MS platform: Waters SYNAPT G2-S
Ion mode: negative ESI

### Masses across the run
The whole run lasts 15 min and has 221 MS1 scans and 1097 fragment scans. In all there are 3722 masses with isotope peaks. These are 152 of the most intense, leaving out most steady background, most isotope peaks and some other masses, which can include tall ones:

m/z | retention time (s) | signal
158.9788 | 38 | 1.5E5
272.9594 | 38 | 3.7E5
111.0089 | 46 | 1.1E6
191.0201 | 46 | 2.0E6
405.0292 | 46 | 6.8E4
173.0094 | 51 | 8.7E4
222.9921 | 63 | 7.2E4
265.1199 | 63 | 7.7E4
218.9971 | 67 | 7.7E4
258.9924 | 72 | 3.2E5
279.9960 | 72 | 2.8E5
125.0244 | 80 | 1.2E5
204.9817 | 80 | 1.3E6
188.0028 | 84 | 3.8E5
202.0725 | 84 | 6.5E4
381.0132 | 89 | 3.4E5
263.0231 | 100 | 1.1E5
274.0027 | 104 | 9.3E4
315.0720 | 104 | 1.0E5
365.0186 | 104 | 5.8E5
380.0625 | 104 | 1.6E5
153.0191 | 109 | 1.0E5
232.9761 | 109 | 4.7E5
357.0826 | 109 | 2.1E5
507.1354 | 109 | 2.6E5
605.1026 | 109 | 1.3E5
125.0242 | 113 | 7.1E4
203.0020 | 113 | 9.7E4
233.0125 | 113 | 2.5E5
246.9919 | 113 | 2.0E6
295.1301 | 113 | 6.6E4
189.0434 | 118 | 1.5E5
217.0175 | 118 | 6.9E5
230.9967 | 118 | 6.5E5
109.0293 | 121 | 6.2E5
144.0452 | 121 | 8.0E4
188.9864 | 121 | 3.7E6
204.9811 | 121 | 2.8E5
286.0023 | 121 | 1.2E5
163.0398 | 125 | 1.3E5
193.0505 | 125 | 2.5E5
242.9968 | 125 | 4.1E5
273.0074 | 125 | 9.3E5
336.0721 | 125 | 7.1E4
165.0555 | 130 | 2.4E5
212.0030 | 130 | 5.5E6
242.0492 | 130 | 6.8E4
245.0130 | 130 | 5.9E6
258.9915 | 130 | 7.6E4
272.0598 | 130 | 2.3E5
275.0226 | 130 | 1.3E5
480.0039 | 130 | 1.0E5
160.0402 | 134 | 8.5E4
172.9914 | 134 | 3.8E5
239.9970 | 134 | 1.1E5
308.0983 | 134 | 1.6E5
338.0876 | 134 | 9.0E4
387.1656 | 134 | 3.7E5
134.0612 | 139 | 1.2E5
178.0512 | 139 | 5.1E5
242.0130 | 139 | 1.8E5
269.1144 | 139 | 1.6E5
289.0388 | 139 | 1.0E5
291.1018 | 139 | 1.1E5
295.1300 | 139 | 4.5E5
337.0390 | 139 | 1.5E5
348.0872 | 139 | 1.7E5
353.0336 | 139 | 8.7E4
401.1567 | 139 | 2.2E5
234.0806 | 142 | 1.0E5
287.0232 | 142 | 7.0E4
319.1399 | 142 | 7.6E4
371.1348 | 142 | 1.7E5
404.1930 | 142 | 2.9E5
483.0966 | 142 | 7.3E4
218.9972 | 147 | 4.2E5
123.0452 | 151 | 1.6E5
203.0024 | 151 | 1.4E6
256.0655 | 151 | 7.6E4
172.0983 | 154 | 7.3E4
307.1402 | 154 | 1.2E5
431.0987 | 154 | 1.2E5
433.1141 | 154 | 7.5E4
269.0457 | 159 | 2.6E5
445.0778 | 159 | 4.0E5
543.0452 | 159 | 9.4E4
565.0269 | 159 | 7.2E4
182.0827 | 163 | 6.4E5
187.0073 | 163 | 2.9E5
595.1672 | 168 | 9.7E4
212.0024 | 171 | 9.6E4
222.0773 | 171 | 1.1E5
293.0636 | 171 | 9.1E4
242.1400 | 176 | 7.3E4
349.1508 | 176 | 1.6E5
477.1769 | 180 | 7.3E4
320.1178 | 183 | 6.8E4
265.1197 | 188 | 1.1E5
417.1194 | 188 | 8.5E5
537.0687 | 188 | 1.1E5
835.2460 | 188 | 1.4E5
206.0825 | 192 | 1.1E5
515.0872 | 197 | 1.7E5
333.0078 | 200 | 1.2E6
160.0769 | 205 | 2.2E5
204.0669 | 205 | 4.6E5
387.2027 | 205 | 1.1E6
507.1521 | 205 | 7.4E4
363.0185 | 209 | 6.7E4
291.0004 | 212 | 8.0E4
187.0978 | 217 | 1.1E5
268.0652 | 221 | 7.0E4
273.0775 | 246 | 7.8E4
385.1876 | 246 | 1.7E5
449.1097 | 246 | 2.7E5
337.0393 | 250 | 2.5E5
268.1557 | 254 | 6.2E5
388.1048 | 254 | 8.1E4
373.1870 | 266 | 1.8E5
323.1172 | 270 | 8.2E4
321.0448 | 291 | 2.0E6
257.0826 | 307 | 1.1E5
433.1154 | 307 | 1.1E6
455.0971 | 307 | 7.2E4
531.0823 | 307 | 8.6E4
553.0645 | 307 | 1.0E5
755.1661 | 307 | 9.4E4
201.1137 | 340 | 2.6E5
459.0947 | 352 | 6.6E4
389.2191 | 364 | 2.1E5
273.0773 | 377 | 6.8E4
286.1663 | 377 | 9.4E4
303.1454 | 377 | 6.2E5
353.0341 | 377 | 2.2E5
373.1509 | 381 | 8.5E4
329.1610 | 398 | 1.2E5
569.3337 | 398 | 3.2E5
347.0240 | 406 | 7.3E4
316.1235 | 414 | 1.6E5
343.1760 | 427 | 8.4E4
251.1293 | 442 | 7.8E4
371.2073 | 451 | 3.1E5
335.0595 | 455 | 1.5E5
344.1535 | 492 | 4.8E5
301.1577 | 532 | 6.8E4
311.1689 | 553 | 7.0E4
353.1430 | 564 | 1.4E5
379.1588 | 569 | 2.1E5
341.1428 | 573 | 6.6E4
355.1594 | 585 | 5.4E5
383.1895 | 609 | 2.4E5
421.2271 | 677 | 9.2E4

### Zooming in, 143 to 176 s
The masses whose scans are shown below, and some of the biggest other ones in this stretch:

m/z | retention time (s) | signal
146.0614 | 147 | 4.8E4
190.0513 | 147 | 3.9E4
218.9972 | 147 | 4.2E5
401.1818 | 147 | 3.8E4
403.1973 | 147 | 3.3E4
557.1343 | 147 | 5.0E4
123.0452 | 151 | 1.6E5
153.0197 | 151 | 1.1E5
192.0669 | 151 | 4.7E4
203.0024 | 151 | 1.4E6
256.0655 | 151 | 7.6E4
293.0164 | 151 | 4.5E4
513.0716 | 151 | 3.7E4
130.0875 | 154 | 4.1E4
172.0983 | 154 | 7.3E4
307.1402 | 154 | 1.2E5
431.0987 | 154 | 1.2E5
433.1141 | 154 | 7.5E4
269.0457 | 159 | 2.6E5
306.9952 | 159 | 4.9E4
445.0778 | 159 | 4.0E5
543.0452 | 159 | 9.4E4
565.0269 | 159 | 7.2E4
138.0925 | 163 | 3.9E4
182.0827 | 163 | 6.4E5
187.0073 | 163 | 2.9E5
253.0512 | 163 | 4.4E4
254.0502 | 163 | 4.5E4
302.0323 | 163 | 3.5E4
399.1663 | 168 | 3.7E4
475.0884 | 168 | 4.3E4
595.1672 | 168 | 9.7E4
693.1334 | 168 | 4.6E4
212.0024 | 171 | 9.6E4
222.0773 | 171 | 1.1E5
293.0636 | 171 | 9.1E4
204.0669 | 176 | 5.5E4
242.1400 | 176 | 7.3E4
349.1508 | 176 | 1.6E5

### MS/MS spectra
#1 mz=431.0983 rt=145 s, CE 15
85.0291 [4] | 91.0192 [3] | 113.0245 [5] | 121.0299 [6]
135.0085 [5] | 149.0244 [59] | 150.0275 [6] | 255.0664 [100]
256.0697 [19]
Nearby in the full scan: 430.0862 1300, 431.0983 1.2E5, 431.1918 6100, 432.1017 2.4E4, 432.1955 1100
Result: Level 3: related to the [M-H]- ion of Norwogonin 7-glucuronide, O=C(O)C1OC(Oc2cc(O)c3c(=O)cc(-c4ccccc4)oc3c2O)C(O)C(O)C1O, with +H2 -O (-13.9793 Da). So [M-H]- of C21H20O10. The link is tentative.
Fragment ions:
85.0291: C4H5O2-
113.0245: C5H5O3-
255.0664: C15H11O4-

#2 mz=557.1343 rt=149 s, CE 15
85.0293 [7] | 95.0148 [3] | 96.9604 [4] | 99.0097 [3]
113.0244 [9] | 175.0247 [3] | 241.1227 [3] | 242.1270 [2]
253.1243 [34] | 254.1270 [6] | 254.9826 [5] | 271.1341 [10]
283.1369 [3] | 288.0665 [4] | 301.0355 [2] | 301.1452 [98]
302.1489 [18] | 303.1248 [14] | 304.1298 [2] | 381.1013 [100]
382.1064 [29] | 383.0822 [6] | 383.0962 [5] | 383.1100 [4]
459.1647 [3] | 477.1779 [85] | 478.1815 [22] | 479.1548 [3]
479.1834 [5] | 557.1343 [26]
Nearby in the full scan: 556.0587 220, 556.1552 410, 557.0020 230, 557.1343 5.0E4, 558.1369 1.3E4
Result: Tentative composition C24H29O13S-. Estimated probability 0.59.
Fragment ions:
85.0293: C4H5O2-
96.9604: HO4S-
113.0244: C5H5O3-
253.1243: C17H17O2-
254.9826: C6H7O9S-
271.1341: C17H19O3-
301.1452: C18H21O4-
381.1013: C18H21O7S-
477.1779: C24H29O10- (loss of SO3)
557.1343: C24H29O13S- precursor
Ranked candidates for C24H30O13S [M-H]-:
9% CC(Cc1ccc(O)c(O)c1)C(C)Cc1ccc(OS(=O)(=O)O)c(OC2OC(C(=O)O)C(O)C(O)C2O)c1
6% CC(Cc1ccc(O)c(OC2OC(C(=O)O)C(O)C(O)C2O)c1)C(C)Cc1ccc(O)c(OS(=O)(=O)O)c1
6% CC(Cc1ccc(OS(=O)(=O)O)c(O)c1)C(C)Cc1ccc(O)c(OC2OC(C(=O)O)C(O)C(O)C2O)c1
4% CC(Cc1ccc(O)c(O)c1)C(C)Cc1ccc(OC2OC(C(=O)O)C(O)C(O)C2O)c(OS(=O)(=O)O)c1
4% CC(Cc1ccc(OC2OC(C(=O)O)C(O)C(O)C2O)c(O)c1)C(C)Cc1ccc(OS(=O)(=O)O)c(O)c1
71% other

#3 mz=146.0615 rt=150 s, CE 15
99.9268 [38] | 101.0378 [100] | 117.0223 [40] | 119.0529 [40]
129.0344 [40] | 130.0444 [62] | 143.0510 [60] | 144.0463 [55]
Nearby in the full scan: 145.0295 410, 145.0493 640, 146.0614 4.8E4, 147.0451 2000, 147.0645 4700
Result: Tentative composition C9H8NO-. Much of the strong signal is not assigned to this ion.

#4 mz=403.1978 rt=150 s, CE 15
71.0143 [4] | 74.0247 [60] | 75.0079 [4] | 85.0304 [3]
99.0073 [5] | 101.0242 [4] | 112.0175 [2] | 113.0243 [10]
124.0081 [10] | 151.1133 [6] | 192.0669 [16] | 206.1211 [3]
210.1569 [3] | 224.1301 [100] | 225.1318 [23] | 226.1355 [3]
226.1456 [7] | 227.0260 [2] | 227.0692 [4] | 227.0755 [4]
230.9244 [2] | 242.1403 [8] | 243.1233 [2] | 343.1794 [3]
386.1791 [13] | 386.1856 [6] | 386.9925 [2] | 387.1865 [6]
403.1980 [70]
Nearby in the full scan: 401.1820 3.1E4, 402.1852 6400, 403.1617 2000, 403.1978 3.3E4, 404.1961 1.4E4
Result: Candidate ion formulas, none certain: C20H27N4O5- 0.10.

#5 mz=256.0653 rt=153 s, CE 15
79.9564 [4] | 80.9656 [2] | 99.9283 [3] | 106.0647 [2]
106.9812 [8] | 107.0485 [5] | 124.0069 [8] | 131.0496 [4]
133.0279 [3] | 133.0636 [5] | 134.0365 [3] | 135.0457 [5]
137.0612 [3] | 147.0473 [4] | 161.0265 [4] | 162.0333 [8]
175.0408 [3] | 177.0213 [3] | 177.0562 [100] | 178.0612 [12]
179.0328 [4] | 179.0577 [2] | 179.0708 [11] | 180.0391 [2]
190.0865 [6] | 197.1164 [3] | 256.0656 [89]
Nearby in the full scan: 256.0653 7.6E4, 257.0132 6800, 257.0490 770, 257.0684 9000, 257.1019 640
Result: Candidate ion formulas, none certain: C11H14NO4S- 0.75. Top candidate: [M-H]- of C11H15NO4S. If C11H14NO4S-: fragment formulas: 190.0865 C11H12NO2-, 179.0708 C10H11O3-, 177.0562 C10H9O3-, 161.0265 C6H9O3S-, 135.0457 C8H7O2-, 131.0496 C9H7O-, 124.0069 C2H6NO3S-, 106.9812 C2H3O3S-.

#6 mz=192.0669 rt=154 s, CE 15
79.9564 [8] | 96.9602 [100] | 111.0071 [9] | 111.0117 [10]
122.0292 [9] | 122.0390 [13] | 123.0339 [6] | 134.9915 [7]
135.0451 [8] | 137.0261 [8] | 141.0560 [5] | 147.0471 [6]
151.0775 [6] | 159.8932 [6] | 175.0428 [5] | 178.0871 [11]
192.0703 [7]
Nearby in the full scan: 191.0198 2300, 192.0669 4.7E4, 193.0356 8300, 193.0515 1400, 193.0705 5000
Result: Tentative composition C10H10NO3-. A better scan would help confirm this. Much of the strong signal is not assigned to this ion.

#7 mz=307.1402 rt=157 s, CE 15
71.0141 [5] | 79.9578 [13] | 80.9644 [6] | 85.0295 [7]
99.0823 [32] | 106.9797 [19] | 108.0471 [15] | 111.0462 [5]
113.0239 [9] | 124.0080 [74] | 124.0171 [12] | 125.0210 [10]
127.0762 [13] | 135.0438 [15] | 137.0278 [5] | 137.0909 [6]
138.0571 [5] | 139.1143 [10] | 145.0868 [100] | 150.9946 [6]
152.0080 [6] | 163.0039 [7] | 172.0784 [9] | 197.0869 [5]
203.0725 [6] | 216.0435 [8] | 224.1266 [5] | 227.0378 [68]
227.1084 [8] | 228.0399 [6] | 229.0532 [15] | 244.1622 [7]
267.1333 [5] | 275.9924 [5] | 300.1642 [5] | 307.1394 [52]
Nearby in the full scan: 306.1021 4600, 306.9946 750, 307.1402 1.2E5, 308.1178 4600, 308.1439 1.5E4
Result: Tentative composition C13H23O8-.

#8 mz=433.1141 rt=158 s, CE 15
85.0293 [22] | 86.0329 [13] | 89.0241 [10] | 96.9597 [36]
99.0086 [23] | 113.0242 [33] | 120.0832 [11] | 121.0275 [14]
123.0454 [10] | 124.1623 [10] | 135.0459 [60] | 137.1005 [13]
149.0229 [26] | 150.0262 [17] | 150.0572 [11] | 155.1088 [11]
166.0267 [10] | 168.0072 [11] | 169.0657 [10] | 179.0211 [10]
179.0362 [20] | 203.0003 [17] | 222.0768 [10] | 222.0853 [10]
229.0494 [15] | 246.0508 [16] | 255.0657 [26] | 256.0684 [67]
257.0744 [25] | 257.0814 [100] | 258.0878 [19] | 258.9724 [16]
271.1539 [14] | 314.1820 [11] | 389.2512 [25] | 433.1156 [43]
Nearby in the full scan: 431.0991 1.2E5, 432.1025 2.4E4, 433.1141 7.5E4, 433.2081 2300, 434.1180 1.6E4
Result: Tentative composition C21H21O10-. Estimated probability 0.80.
Fragment ions:
85.0293: C4H5O2-
89.0241: C3H5O3-
99.0086: C4H3O3-
113.0242: C5H5O3-
123.0454: C7H7O2-
135.0459: C8H7O2-
155.1088: C9H15O2-
169.0657: C12H9O-
179.0211: C5H7O7-
179.0362: C9H7O4-
229.0494: C13H9O4-
255.0657: C15H11O4-
257.0814: C15H13O4-
433.1156: C21H21O10- precursor

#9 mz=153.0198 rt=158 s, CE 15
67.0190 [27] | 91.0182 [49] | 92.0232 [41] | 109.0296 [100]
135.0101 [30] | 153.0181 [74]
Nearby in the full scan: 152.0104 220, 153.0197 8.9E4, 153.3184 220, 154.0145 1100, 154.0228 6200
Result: Likely formula C7H6O4 ([M-H]-, ion C7H5O4-). Estimated probability 0.90.
Fragment ions:
67.0190: C4H3O- (loss of C3H2O3)
109.0296: C6H5O2- (loss of CO2)
153.0181: C7H5O4- precursor
Ranked candidates for C7H6O4 [M-H]-:
18% 3,4,5-trihydroxycyclohepta-2,4,6-trien-1-one, O=c1ccc(O)c(O)c(O)c1
10% 2,6-Dihydroxybenzoic acid, O=C(O)c1c(O)cccc1O
8% 2-hydroxy-4-oxocyclohexa-1,5-diene-1-carboxylic acid, O=C1C=CC(C(=O)O)=C(O)C1
5% 3,5-dihydroxybenzoic acid, O=C(O)c1cc(O)cc(O)c1
59% other

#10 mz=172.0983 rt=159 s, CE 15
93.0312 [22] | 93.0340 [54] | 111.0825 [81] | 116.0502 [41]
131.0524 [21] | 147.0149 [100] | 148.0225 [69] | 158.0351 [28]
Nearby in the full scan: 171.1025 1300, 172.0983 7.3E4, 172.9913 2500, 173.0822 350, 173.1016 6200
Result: Tentative composition C8H14NO3-. A better scan would help confirm this.

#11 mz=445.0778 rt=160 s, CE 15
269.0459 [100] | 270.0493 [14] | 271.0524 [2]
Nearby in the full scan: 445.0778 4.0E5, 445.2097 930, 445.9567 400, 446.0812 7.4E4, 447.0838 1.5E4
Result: Likely formula C21H18O11 ([M-H]-, ion C21H17O11-). Estimated probability 0.77. Likely class: Flavonoids.
Fragment ions:
269.0459: C15H9O5-
Ranked candidates for C21H18O11 [M-H]-:
15% baicalin, O=C(O)C1OC(Oc2cc3oc(-c4ccccc4)cc(=O)c3c(O)c2O)C(O)C(O)C1O
8% apigenin-7-O-glucuronide, O=C(O)C1OC(Oc2cc(O)c3c(=O)cc(-c4ccc(O)cc4)oc3c2)C(O)C(O)C1O
7% O=C(O)C1OC(Oc2ccc(-c3coc4cc(O)cc(O)c4c3=O)cc2)C(O)C(O)C1O
3% O=C(O)C1OC(Oc2cc(O)c3c(=O)c(-c4ccc(O)cc4)coc3c2)C(O)C(O)C1O
67% other

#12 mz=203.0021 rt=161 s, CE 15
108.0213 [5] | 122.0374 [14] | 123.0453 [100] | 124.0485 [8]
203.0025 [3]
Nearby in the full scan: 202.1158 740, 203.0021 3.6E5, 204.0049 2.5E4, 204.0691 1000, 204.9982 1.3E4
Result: Likely formula C7H8O5S ([M-H]-, ion C7H7O5S-). Estimated probability 0.97. Likely class: Organic sulfuric acids and derivatives.
Fragment ions:
123.0453: C7H7O2- (loss of SO3)
203.0025: C7H7O5S- precursor
Ranked candidates for C7H8O5S [M-H]-:
26% 2-Methoxyphenol sulfate, COc1ccccc1OS(=O)(=O)O
7% 3-Methoxyphenol sulfate, COc1cccc(OS(=O)(=O)O)c1
67% other

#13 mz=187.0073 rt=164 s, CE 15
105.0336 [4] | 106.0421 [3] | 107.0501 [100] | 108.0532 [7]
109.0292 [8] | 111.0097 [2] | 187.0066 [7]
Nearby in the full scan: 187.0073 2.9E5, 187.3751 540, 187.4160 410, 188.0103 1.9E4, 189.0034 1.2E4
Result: Likely p-Cresol sulfate, Cc1ccc(OS(=O)(=O)O)cc1 (C7H8O4S, [M-H]-). Estimated probability 0.84. Likely class: Organic sulfuric acids and derivatives.
Fragment ions:
105.0336: C7H5O- (loss of H2O3S)
107.0501: C7H7O- (loss of SO3)
109.0292: C6H5O2- (loss of CH2O2S)
187.0066: C7H7O4S- precursor
Ranked candidates for C7H8O4S [M-H]-:
84% p-Cresol sulfate, Cc1ccc(OS(=O)(=O)O)cc1
16% other

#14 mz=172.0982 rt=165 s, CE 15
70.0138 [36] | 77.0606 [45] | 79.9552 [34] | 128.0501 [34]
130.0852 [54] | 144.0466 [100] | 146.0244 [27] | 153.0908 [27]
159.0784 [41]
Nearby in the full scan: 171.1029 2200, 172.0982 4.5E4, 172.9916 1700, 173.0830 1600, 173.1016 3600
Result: Tentative composition C8H14NO3-. Much of the strong signal is not assigned to this ion.

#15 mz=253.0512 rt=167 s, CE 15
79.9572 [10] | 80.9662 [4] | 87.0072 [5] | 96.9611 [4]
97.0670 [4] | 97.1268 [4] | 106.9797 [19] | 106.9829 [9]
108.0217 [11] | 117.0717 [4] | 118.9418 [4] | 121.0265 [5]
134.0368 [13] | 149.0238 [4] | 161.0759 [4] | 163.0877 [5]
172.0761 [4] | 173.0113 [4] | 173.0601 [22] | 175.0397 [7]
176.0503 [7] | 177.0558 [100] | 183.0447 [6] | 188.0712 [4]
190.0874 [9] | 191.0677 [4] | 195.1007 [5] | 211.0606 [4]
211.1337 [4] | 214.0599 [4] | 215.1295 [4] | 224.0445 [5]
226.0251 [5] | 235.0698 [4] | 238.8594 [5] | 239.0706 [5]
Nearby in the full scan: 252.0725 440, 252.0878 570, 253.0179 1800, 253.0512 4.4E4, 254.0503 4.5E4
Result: Tentative composition C15H9O4-.

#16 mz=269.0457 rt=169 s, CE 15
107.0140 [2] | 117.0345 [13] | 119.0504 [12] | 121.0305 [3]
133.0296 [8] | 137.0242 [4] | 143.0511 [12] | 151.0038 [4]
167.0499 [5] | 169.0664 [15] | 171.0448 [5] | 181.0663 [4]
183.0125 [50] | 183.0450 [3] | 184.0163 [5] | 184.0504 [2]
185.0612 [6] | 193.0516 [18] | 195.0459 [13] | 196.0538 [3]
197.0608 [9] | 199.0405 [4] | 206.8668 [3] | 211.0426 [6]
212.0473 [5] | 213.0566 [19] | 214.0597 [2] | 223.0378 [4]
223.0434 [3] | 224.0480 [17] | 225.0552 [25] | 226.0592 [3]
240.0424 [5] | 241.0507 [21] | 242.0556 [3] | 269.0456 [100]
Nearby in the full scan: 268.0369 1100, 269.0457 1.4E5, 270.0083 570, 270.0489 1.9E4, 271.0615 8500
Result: Appears at about the same time as scan 11, which has this ion among its fragments, so it may be a piece formed before the scan. From this scan alone: Composition C15H9O5-; not identified further. Estimated probability 1.00.
Fragment ions:
117.0345: C8H5O-
121.0305: C7H5O2-
133.0296: C8H5O2-
137.0242: C7H5O3-
167.0499: C12H7O-
169.0664: C12H9O- (loss of C3O4)
171.0448: C11H7O2- (loss of C4H2O3)
181.0663: C13H9O- (loss of C2O4)
183.0450: C12H7O2- (loss of C3H2O3)
185.0612: C12H9O2- (loss of C3O3)
195.0459: C13H7O2- (loss of C2H2O3)
197.0608: C13H9O2- (loss of C2O3)
199.0405: C12H7O3- (loss of C3H2O2)
213.0566: C13H9O3- (loss of C2O2)
225.0552: C14H9O3- (loss of CO2)
241.0507: C14H9O4- (loss of CO)
269.0456: C15H9O5- precursor

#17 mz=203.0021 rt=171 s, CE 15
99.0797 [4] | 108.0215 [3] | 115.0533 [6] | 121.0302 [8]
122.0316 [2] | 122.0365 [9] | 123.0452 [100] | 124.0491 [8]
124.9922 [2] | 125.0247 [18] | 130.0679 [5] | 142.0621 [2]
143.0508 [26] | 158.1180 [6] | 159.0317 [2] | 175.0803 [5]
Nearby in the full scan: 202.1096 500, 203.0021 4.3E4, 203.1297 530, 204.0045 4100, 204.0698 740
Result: Tentative composition C7H7O5S-. Estimated probability 0.68.
Fragment ions:
121.0302: C7H5O2- (loss of H2O3S)
123.0452: C7H7O2- (loss of SO3)
125.0247: C6H5O3- (loss of CH2O2S)

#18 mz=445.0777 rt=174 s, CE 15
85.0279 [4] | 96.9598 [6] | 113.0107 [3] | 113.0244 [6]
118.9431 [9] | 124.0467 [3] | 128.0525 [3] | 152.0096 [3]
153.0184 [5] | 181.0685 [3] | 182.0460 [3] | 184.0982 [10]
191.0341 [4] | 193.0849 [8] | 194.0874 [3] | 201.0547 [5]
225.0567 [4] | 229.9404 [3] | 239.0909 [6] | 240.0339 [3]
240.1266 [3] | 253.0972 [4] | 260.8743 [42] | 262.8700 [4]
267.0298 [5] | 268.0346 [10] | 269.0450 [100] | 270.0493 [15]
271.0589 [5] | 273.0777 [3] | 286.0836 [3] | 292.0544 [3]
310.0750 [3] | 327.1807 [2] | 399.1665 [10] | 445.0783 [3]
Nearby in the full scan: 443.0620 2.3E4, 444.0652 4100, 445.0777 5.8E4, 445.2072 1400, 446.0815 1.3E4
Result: Likely formula C21H18O11 ([M-H]-, ion C21H17O11-). Estimated probability 0.97.
Fragment ions:
113.0244: C5H5O3-
153.0184: C7H5O4-
201.0547: C12H9O3-
269.0450: C15H9O5-
271.0589: C15H11O5-
445.0783: C21H17O11- precursor

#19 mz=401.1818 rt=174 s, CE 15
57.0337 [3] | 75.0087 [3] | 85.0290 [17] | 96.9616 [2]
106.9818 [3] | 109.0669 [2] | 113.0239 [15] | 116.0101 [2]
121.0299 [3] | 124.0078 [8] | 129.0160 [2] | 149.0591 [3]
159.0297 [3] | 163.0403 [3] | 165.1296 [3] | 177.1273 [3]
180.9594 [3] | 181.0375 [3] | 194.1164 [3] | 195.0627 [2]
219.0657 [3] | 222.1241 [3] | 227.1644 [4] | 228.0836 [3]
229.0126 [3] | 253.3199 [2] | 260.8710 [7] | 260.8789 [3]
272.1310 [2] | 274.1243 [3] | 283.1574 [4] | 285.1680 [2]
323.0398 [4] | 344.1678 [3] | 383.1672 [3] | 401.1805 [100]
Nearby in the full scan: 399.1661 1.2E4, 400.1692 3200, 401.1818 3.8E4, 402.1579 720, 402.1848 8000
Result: Tentative composition C19H29O9-. Estimated probability 0.58.
Fragment ions:
57.0337: C3H5O-
75.0087: C2H3O3-
85.0290: C4H5O2-
109.0669: C7H9O-
113.0239: C5H5O3-
121.0299: C7H5O2-
159.0297: C6H7O5-
163.0403: C9H7O3-
165.1296: C11H17O-
177.1273: C12H17O-
219.0657: C12H11O4-
227.1644: C13H23O3-
283.1574: C15H23O5-
401.1805: C19H29O9- precursor

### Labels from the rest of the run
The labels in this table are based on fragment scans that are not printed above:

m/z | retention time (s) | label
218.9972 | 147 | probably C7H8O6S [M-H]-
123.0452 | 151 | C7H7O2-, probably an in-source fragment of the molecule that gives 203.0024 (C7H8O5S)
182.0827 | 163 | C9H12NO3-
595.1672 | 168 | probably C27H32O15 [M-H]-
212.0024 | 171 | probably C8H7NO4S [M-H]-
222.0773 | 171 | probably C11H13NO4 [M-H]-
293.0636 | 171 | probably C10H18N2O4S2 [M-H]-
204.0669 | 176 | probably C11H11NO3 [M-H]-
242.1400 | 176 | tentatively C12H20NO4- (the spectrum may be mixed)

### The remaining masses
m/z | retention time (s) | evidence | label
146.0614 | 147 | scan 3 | tentatively C9H8NO- (the spectrum may be mixed)
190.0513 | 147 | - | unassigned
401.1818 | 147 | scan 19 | tentatively C19H29O9-
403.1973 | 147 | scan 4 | unassigned
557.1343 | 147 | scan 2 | tentatively C24H29O13S-
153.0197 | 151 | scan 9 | probably C7H6O4 [M-H]-
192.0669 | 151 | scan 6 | tentatively C10H10NO3- (the spectrum may be mixed)
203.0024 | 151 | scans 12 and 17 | probably C7H8O5S [M-H]-
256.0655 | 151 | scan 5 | unassigned
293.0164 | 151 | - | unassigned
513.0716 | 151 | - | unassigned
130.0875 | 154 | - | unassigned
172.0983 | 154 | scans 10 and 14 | tentatively C8H14NO3-
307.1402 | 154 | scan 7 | tentatively C13H23O8-
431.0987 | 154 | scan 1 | probably C21H20O10 [M-H]-
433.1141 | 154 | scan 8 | tentatively C21H21O10-
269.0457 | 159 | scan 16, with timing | C15H9O5-, probably an in-source fragment of the molecule that gives 445.0778 (C21H18O11)
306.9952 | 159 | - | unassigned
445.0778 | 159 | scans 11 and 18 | probably C21H18O11 [M-H]-
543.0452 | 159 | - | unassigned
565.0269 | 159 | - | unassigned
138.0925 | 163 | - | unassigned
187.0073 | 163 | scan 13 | likely p-Cresol sulfate, C7H8O4S [M-H]-
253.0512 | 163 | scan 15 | tentatively C15H9O4-
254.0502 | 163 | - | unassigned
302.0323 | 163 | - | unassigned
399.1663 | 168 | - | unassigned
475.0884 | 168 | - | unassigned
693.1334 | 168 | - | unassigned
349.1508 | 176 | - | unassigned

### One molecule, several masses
- At 151 s, 2 masses probably come from one molecule, C7H8O5S: 203.0024 [M-H]- and 123.0452 fragment.
- At 159 s, 2 masses probably come from one molecule, C21H18O11: 445.0778 [M-H]- and 269.0457 fragment.